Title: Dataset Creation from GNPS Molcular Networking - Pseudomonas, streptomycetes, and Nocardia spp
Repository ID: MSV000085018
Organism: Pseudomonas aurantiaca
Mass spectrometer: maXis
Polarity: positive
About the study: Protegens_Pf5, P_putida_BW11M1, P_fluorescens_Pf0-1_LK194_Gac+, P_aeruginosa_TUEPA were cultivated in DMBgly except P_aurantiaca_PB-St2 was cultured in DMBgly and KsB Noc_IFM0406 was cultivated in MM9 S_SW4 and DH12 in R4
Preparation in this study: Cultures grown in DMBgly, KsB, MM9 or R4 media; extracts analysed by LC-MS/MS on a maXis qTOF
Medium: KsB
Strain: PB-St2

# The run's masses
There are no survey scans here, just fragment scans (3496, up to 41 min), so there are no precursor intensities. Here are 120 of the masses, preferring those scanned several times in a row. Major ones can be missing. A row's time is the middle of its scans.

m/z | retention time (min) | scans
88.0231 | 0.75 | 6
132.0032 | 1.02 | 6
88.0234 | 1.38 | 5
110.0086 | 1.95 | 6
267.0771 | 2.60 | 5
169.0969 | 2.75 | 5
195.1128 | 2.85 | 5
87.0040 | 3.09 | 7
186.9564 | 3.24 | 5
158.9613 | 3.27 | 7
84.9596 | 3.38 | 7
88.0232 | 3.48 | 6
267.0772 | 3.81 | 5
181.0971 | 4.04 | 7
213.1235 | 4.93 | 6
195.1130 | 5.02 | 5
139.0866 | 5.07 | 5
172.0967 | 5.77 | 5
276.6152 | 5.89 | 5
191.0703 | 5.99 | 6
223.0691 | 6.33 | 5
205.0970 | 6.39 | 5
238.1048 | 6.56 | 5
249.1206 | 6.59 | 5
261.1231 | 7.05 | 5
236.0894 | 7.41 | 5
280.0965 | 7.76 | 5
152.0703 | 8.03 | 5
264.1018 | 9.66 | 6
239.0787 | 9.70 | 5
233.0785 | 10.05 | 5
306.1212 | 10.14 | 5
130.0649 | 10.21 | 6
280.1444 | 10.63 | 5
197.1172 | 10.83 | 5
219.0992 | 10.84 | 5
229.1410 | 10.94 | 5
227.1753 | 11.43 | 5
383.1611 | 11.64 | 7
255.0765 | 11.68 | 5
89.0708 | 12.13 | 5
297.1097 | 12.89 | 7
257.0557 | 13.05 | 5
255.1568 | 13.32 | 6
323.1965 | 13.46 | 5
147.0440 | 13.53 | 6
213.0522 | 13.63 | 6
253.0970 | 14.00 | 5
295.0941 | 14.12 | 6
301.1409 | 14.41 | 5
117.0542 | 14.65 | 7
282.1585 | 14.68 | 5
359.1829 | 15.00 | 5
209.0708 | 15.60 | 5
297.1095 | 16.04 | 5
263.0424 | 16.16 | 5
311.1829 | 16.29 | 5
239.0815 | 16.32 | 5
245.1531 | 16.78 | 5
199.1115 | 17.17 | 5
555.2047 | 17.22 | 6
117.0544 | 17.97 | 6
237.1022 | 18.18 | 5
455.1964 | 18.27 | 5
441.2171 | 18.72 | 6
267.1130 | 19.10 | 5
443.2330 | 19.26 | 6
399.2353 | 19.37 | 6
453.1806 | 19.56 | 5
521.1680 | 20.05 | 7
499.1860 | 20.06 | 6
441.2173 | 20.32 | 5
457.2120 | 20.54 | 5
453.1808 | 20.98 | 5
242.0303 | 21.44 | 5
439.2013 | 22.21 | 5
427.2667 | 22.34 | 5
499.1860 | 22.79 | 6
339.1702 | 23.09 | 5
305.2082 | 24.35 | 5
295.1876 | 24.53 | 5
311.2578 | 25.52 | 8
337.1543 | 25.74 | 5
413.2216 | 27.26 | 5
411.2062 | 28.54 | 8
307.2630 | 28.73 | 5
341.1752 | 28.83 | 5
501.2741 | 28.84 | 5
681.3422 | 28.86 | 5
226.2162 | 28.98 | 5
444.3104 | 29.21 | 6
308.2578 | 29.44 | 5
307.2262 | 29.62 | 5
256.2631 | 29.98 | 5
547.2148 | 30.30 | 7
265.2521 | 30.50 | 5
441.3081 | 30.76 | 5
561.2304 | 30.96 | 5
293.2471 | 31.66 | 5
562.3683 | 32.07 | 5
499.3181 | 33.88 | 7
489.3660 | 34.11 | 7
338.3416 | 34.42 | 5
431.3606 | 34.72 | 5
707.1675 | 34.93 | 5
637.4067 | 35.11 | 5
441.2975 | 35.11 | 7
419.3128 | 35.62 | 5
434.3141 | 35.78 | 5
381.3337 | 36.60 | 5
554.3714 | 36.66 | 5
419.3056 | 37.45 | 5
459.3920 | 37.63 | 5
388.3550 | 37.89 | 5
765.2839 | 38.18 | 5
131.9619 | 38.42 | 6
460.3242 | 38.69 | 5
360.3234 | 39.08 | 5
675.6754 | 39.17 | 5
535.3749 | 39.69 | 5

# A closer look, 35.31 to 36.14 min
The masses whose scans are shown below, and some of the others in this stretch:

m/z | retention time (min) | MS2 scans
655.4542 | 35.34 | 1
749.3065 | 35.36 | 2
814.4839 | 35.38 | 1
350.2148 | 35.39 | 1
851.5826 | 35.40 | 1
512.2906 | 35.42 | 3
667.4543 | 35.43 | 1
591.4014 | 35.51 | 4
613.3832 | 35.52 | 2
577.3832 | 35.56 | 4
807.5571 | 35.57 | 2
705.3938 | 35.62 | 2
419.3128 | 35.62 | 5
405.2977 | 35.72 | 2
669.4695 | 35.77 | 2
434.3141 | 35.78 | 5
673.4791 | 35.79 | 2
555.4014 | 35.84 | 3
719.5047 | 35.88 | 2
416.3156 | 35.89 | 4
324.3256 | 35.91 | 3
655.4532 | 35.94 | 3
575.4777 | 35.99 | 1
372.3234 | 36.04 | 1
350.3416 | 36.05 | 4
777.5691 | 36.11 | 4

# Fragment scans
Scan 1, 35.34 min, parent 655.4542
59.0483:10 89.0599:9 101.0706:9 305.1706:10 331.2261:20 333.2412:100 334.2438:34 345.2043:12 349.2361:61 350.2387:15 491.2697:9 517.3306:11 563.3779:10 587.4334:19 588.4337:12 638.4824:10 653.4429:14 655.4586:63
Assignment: By mass alone: 101.0706 C4H9N2O+, 89.0599 C4H9O2+.

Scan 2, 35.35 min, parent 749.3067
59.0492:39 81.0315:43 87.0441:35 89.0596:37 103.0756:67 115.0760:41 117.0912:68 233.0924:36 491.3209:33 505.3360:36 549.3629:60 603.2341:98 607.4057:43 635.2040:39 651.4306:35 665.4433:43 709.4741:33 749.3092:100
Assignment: By mass alone: 117.0912 C6H13O2+, 115.0760 C6H11O2+, 103.0756 C5H11O2+, 89.0596 C4H9O2+, 87.0441 C4H7O2+, 59.0492 C3H7O+.

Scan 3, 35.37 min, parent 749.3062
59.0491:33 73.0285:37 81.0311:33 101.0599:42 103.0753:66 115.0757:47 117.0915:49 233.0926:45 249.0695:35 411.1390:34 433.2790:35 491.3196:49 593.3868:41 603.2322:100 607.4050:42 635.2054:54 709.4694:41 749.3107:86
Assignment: By mass alone: 117.0915 C6H13O2+, 115.0757 C6H11O2+, 103.0753 C5H11O2+, 101.0599 C5H9O2+, 73.0285 C3H5O2+, 59.0491 C3H7O+.

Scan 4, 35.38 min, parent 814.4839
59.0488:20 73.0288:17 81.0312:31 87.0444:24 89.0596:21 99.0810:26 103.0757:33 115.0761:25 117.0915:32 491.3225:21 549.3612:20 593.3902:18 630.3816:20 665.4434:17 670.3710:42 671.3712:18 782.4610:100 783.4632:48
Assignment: Losses from the precursor: CH4O to 782.4610. By mass alone: 117.0915 C6H13O2+, 115.0761 C6H11O2+, 103.0757 C5H11O2+, 99.0810 C6H11O+, 89.0596 C4H9O2+, 87.0444 C4H7O2+, 73.0288 C3H5O2+, 59.0488 C3H7O+.

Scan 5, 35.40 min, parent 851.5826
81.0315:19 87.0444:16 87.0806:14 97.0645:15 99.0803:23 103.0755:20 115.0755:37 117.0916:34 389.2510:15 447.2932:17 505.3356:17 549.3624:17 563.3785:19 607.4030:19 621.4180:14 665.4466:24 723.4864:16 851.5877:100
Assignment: [M+Na]+ of C46H84O12; a weak lead is CCCCCCCCCCCC(=O)OCCOCCOCCOCCOCCOCCOCCOCCOCCOCCOc1ccc(CCCCCCCC)cc1 or something close to it. This ion alone may not settle the call.
Peaks: 851.5877 C46H84NaO12+ (precursor); 621.4180 C30H62NaO11+; 607.4030 C29H60NaO11+; 505.3356 C24H50NaO9+; 447.2932 C21H44NaO8+; 389.2510 C18H38NaO7+; 117.0916 C6H13O2+; 115.0755 C6H11O2+; 103.0755 C5H11O2+; 99.0803 C6H11O+; 97.0645 C6H9O+; 87.0806 C5H11O+; 87.0444 C4H7O2+; 81.0315 C3H6NaO+

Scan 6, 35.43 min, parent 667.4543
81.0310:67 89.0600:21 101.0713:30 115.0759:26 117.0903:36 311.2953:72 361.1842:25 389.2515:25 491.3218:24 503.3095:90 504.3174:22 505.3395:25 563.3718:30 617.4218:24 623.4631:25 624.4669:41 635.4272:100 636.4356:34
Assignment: By mass alone: 115.0759 C6H11O2+, 101.0713 C4H9N2O+, 89.0600 C4H9O2+.

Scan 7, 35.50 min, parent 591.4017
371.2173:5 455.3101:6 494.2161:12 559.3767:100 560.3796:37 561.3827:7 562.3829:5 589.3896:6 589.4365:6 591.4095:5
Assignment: Tentative composition C36H56NaO5+.
Peaks: 591.4095 C36H56NaO5+ (precursor); 559.3767 C35H52NaO4+ (loss of CH4O)

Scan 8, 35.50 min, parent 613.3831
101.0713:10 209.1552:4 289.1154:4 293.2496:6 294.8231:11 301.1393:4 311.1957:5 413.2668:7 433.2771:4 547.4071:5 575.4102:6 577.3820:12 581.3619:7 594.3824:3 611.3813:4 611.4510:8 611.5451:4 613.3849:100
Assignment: By mass alone: 101.0713 C4H9N2O+.

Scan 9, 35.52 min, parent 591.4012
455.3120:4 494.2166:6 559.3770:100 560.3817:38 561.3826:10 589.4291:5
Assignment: Tentative composition C36H56NaO5+.
Peaks: 559.3770 C35H52NaO4+ (loss of CH4O)

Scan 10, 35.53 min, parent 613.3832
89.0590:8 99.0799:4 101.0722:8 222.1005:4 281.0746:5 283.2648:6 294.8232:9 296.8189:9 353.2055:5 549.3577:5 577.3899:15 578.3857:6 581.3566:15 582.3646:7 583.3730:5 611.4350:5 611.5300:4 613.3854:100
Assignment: Losses from the precursor: CH2O to 583.3730.

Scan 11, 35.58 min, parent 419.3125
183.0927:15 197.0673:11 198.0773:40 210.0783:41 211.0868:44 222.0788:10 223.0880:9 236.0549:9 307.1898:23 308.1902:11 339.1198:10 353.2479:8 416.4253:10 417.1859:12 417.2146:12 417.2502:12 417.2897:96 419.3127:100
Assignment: Tentative composition C24H44NaO4+. A better scan would help confirm this. Much of the strong signal is not assigned to this ion.

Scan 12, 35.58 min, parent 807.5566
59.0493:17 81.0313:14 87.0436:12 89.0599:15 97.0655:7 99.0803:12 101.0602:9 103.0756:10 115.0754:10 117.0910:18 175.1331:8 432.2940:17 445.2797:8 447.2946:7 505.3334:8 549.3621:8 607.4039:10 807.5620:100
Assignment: Tentative composition C44H80NaO11+. This ion alone may not settle the call.
Peaks: 807.5620 C44H80NaO11+ (precursor); 607.4039 C29H60NaO11+; 549.3621 C26H54NaO10+; 175.1331 C9H19O3+; 117.0910 C6H13O2+; 115.0754 C6H11O2+; 103.0756 C5H11O2+; 101.0602 C5H9O2+; 99.0803 C6H11O+; 97.0655 C6H9O+; 87.0436 C4H7O2+; 81.0313 C3H6NaO+; 59.0493 C3H7O+

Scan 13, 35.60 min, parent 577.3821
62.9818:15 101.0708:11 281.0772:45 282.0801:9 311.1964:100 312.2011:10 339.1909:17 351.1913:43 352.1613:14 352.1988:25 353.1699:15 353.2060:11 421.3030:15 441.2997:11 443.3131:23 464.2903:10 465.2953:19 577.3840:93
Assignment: By mass alone: 101.0708 C4H9N2O+.

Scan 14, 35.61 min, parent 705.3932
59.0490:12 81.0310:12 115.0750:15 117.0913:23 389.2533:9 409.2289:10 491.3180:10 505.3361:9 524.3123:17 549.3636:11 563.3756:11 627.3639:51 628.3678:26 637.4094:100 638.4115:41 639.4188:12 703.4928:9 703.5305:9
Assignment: By mass alone: 117.0913 C6H13O2+, 59.0490 C3H7O+.

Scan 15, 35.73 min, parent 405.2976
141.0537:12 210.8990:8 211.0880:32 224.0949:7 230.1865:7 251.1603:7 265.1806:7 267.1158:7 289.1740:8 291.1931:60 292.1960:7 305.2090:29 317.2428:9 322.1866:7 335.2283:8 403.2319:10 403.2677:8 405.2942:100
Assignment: No annotation.

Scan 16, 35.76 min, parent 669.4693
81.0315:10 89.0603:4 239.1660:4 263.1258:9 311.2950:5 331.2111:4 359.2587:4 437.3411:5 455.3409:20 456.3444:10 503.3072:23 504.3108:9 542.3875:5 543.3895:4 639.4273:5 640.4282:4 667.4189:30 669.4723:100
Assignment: By mass alone: 89.0603 C4H9O2+.

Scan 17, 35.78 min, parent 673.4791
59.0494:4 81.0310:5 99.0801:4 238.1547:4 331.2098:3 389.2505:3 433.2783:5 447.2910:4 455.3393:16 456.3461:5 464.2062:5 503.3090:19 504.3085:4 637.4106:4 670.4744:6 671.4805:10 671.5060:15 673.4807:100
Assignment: By mass alone: 59.0494 C3H7O+.

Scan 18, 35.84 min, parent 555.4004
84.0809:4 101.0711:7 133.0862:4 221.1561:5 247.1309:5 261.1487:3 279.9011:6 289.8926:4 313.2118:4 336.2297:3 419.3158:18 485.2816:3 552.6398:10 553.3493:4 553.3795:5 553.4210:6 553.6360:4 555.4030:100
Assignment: By mass alone: 133.0862 C6H13O3+, 101.0711 C4H9N2O+, 84.0809 C5H10N+.

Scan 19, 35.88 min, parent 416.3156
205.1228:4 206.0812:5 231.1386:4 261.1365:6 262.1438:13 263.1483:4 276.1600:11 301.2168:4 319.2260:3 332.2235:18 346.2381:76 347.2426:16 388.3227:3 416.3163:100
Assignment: Tentative composition C26H42NO3+.
Peaks: 416.3163 C26H42NO3+ (precursor); 388.3227 C25H42NO2+ (loss of CO); 346.2381 C21H32NO3+ (loss of C5H10); 332.2235 C20H30NO3+ (loss of C6H12); 301.2168 C20H29O2+; 276.1600 C16H22NO3+; 262.1438 C15H20NO3+; 231.1386 C15H19O2+; 206.0812 C11H12NO3+; 205.1228 C13H17O2+

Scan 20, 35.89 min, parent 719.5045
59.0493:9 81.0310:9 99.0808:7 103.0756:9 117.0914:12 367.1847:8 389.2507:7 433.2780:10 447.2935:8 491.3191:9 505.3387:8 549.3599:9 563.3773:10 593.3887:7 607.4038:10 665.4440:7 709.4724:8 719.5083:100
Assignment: Tentative composition C40H72NaO9+. This ion alone may not settle the call.
Peaks: 719.5083 C40H72NaO9+ (precursor); 505.3387 C26H49O9+; 491.3191 C23H48NaO9+; 447.2935 C21H44NaO8+; 433.2780 C20H42NaO8+; 389.2507 C18H38NaO7+; 117.0914 C6H13O2+; 103.0756 C5H11O2+; 99.0808 C6H11O+; 81.0310 C3H6NaO+; 59.0493 C3H7O+

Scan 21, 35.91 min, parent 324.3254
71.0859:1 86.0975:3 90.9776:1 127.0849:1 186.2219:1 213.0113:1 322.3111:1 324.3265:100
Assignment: Tentative composition C21H42NO+.
Peaks: 324.3265 C21H42NO+ (precursor); 186.2219 C12H28N+; 86.0975 C5H12N+; 71.0859 C5H11+

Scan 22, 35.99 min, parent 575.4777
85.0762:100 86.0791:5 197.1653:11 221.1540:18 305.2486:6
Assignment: Tentative formulas, best first: C35H63N2O4+ 0.86. The first would be C35H62N2O4 as [M+H]+. Assuming C35H63N2O4+: fragment formulas: 305.2486 C20H33O2+, 221.1540 C14H21O2+, 197.1653 C11H21N2O+, 85.0762 C4H9N2+.

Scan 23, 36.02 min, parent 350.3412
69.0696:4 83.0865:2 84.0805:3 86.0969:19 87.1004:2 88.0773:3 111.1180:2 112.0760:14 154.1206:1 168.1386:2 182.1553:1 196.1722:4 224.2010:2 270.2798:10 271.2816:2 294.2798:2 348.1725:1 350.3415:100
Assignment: A weak lead: FA 18:1 amide of piperidine, C23H43NO, [M+H]+.
Peaks: 350.3415 C23H44NO+ (precursor); 294.2798 C19H36NO+ (loss of C4H8); 270.2798 C17H36NO+ (loss of C6H8); 224.2010 C14H26NO+; 182.1553 C11H20NO+; 168.1386 C10H18NO+; 112.0760 C6H10NO+; 111.1180 C8H15+; 86.0969 C5H12N+; 84.0805 C5H10N+; 83.0865 C6H11+; 69.0696 C5H9+

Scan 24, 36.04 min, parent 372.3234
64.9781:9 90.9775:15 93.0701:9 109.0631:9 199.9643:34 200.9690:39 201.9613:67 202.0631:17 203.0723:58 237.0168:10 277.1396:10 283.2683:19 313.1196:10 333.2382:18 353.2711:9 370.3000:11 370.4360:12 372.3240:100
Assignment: Appears at about the same time as scan 23, and the two masses fit one molecule, C23H43NO, as [M+H]+ there and [M+Na]+ here. The ion is then C23H43NNaO+.

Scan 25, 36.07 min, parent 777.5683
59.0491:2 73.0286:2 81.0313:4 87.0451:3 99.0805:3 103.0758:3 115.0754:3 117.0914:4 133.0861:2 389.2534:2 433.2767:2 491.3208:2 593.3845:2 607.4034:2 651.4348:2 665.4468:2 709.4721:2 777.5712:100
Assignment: By mass alone: 133.0861 C6H13O3+, 117.0914 C6H13O2+, 115.0754 C6H11O2+, 103.0758 C5H11O2+, 99.0805 C6H11O+, 73.0286 C3H5O2+, 59.0491 C3H7O+.

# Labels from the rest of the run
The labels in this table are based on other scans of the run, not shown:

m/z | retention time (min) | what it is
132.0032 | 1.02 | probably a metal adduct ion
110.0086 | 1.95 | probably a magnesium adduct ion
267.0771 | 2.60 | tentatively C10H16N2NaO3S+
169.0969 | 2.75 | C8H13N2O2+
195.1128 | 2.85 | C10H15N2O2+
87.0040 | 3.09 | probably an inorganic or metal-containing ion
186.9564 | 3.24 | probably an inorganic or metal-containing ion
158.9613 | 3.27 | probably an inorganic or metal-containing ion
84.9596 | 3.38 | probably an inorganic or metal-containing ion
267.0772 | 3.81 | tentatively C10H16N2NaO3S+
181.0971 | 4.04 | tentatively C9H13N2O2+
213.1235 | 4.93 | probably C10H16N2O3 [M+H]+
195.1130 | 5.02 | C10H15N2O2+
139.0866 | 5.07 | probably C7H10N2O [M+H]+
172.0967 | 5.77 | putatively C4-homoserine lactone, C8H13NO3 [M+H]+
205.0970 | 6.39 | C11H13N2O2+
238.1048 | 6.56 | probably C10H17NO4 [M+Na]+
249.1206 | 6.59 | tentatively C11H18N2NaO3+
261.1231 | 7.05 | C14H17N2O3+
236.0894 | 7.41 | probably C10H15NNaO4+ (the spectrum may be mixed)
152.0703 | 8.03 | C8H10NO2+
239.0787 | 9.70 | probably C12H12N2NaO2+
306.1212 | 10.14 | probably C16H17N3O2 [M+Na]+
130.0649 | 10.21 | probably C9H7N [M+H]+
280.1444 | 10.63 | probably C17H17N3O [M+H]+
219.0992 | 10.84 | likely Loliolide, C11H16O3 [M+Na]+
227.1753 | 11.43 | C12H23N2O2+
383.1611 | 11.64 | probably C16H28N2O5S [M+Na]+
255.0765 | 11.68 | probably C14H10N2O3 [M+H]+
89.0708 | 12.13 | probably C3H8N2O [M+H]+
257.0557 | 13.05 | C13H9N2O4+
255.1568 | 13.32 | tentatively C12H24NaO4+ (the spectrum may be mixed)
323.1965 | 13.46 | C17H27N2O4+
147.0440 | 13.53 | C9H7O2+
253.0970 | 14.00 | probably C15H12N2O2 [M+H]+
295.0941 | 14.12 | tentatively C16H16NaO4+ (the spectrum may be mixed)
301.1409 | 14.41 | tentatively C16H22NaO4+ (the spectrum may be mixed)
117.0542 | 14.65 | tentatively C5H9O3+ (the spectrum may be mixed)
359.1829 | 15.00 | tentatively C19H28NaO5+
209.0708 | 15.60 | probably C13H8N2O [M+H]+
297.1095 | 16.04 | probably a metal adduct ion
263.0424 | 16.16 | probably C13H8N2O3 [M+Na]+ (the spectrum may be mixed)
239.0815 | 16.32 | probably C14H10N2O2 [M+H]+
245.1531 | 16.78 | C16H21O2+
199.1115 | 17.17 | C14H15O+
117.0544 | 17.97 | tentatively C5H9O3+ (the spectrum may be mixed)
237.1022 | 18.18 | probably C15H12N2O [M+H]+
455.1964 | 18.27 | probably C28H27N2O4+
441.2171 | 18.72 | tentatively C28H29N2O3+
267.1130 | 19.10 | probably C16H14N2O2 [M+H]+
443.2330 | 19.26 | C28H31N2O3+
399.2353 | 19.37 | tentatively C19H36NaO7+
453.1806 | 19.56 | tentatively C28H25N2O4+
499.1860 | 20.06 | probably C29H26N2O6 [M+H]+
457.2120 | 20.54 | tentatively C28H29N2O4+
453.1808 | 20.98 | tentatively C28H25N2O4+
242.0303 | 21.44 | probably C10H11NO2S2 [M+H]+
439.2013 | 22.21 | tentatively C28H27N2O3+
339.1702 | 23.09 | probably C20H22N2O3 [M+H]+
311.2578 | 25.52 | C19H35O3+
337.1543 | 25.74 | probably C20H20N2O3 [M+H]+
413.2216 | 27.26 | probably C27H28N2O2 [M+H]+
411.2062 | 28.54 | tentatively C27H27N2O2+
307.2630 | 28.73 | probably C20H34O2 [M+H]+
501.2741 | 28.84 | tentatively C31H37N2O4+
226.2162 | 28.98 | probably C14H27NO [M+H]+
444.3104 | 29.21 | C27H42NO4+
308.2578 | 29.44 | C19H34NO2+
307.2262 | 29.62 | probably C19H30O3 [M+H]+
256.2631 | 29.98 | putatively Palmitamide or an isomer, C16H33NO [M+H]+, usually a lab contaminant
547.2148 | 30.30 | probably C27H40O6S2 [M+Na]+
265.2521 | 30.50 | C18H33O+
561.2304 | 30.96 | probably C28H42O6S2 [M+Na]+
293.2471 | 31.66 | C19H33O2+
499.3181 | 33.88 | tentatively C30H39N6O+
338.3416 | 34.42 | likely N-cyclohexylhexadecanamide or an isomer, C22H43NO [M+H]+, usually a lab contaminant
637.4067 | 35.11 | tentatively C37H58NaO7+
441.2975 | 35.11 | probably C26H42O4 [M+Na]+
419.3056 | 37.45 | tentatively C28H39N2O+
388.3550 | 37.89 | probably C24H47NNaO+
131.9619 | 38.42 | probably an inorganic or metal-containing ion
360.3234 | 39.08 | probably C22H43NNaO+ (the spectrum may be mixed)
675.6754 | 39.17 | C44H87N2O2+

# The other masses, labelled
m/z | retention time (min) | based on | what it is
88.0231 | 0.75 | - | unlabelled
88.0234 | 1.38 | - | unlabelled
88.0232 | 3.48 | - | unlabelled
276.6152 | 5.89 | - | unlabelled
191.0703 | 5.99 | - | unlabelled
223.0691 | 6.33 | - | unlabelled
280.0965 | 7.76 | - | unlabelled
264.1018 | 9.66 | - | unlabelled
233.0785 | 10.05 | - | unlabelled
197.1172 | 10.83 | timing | probably [M+H]+ of the molecule that gives 219.0992 (likely Loliolide)
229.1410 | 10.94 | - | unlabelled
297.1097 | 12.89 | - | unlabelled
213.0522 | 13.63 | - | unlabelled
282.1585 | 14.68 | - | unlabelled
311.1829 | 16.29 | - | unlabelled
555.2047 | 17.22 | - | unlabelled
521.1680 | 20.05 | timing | probably [M+Na]+ of the molecule that gives 499.1860 (C29H26N2O6)
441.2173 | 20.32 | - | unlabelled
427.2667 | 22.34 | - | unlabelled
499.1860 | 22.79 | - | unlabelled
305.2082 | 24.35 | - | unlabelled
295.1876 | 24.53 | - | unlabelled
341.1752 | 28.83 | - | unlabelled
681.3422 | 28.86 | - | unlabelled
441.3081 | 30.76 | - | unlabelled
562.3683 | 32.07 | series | probably an ethoxylated polymer, in a series with steps of C2H4O
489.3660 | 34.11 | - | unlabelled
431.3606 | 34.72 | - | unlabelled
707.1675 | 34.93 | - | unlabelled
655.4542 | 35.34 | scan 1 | unlabelled
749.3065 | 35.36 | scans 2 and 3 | unlabelled
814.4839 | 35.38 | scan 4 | unlabelled
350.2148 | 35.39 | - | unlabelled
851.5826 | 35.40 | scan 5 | tentatively CCCCCCCCCCCC(=O)OCCOCCOCCOCCOCCOCCOCCOCCOCCOCCOc1ccc(CCCCCCCC)cc1 or an isomer, C46H84O12 [M+Na]+, usually a lab contaminant
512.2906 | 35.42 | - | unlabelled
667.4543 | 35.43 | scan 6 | unlabelled
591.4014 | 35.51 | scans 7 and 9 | tentatively C36H56NaO5+
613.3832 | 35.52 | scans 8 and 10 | unlabelled
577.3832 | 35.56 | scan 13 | unlabelled
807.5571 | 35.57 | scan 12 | tentatively C44H80NaO11+
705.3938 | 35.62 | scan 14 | unlabelled
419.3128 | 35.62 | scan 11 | tentatively C24H44NaO4+ (the spectrum may be mixed)
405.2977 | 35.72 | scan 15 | unlabelled
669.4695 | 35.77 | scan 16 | unlabelled
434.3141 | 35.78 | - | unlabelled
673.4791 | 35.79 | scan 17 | unlabelled
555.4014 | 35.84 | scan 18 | unlabelled
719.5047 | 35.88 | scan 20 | tentatively C40H72NaO9+
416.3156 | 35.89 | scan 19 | tentatively C26H42NO3+
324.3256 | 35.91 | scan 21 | tentatively C21H42NO+
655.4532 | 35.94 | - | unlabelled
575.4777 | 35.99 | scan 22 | unlabelled
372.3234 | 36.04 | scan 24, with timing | probably [M+Na]+ of the molecule that gives 350.3416 (tentatively FA 18:1 amide of piperidine)
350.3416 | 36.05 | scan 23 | tentatively FA 18:1 amide of piperidine, C23H43NO [M+H]+
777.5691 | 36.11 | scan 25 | unlabelled
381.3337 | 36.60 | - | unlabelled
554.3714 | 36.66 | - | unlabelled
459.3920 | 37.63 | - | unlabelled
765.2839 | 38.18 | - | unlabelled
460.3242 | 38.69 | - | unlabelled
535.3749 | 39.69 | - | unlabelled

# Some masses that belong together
- At 10.84 min, 2 masses probably come from one molecule, likely Loliolide (C11H16O3): 219.0992 [M+Na]+ and 197.1172 [M+H]+.
- At 20.06 min, 2 masses probably come from one molecule, C29H26N2O6: 499.1860 [M+H]+ and 521.1680 [M+Na]+.
- At 36.05 min, 2 masses probably come from one molecule, tentatively FA 18:1 amide of piperidine (C23H43NO): 350.3416 [M+H]+ and 372.3234 [M+Na]+.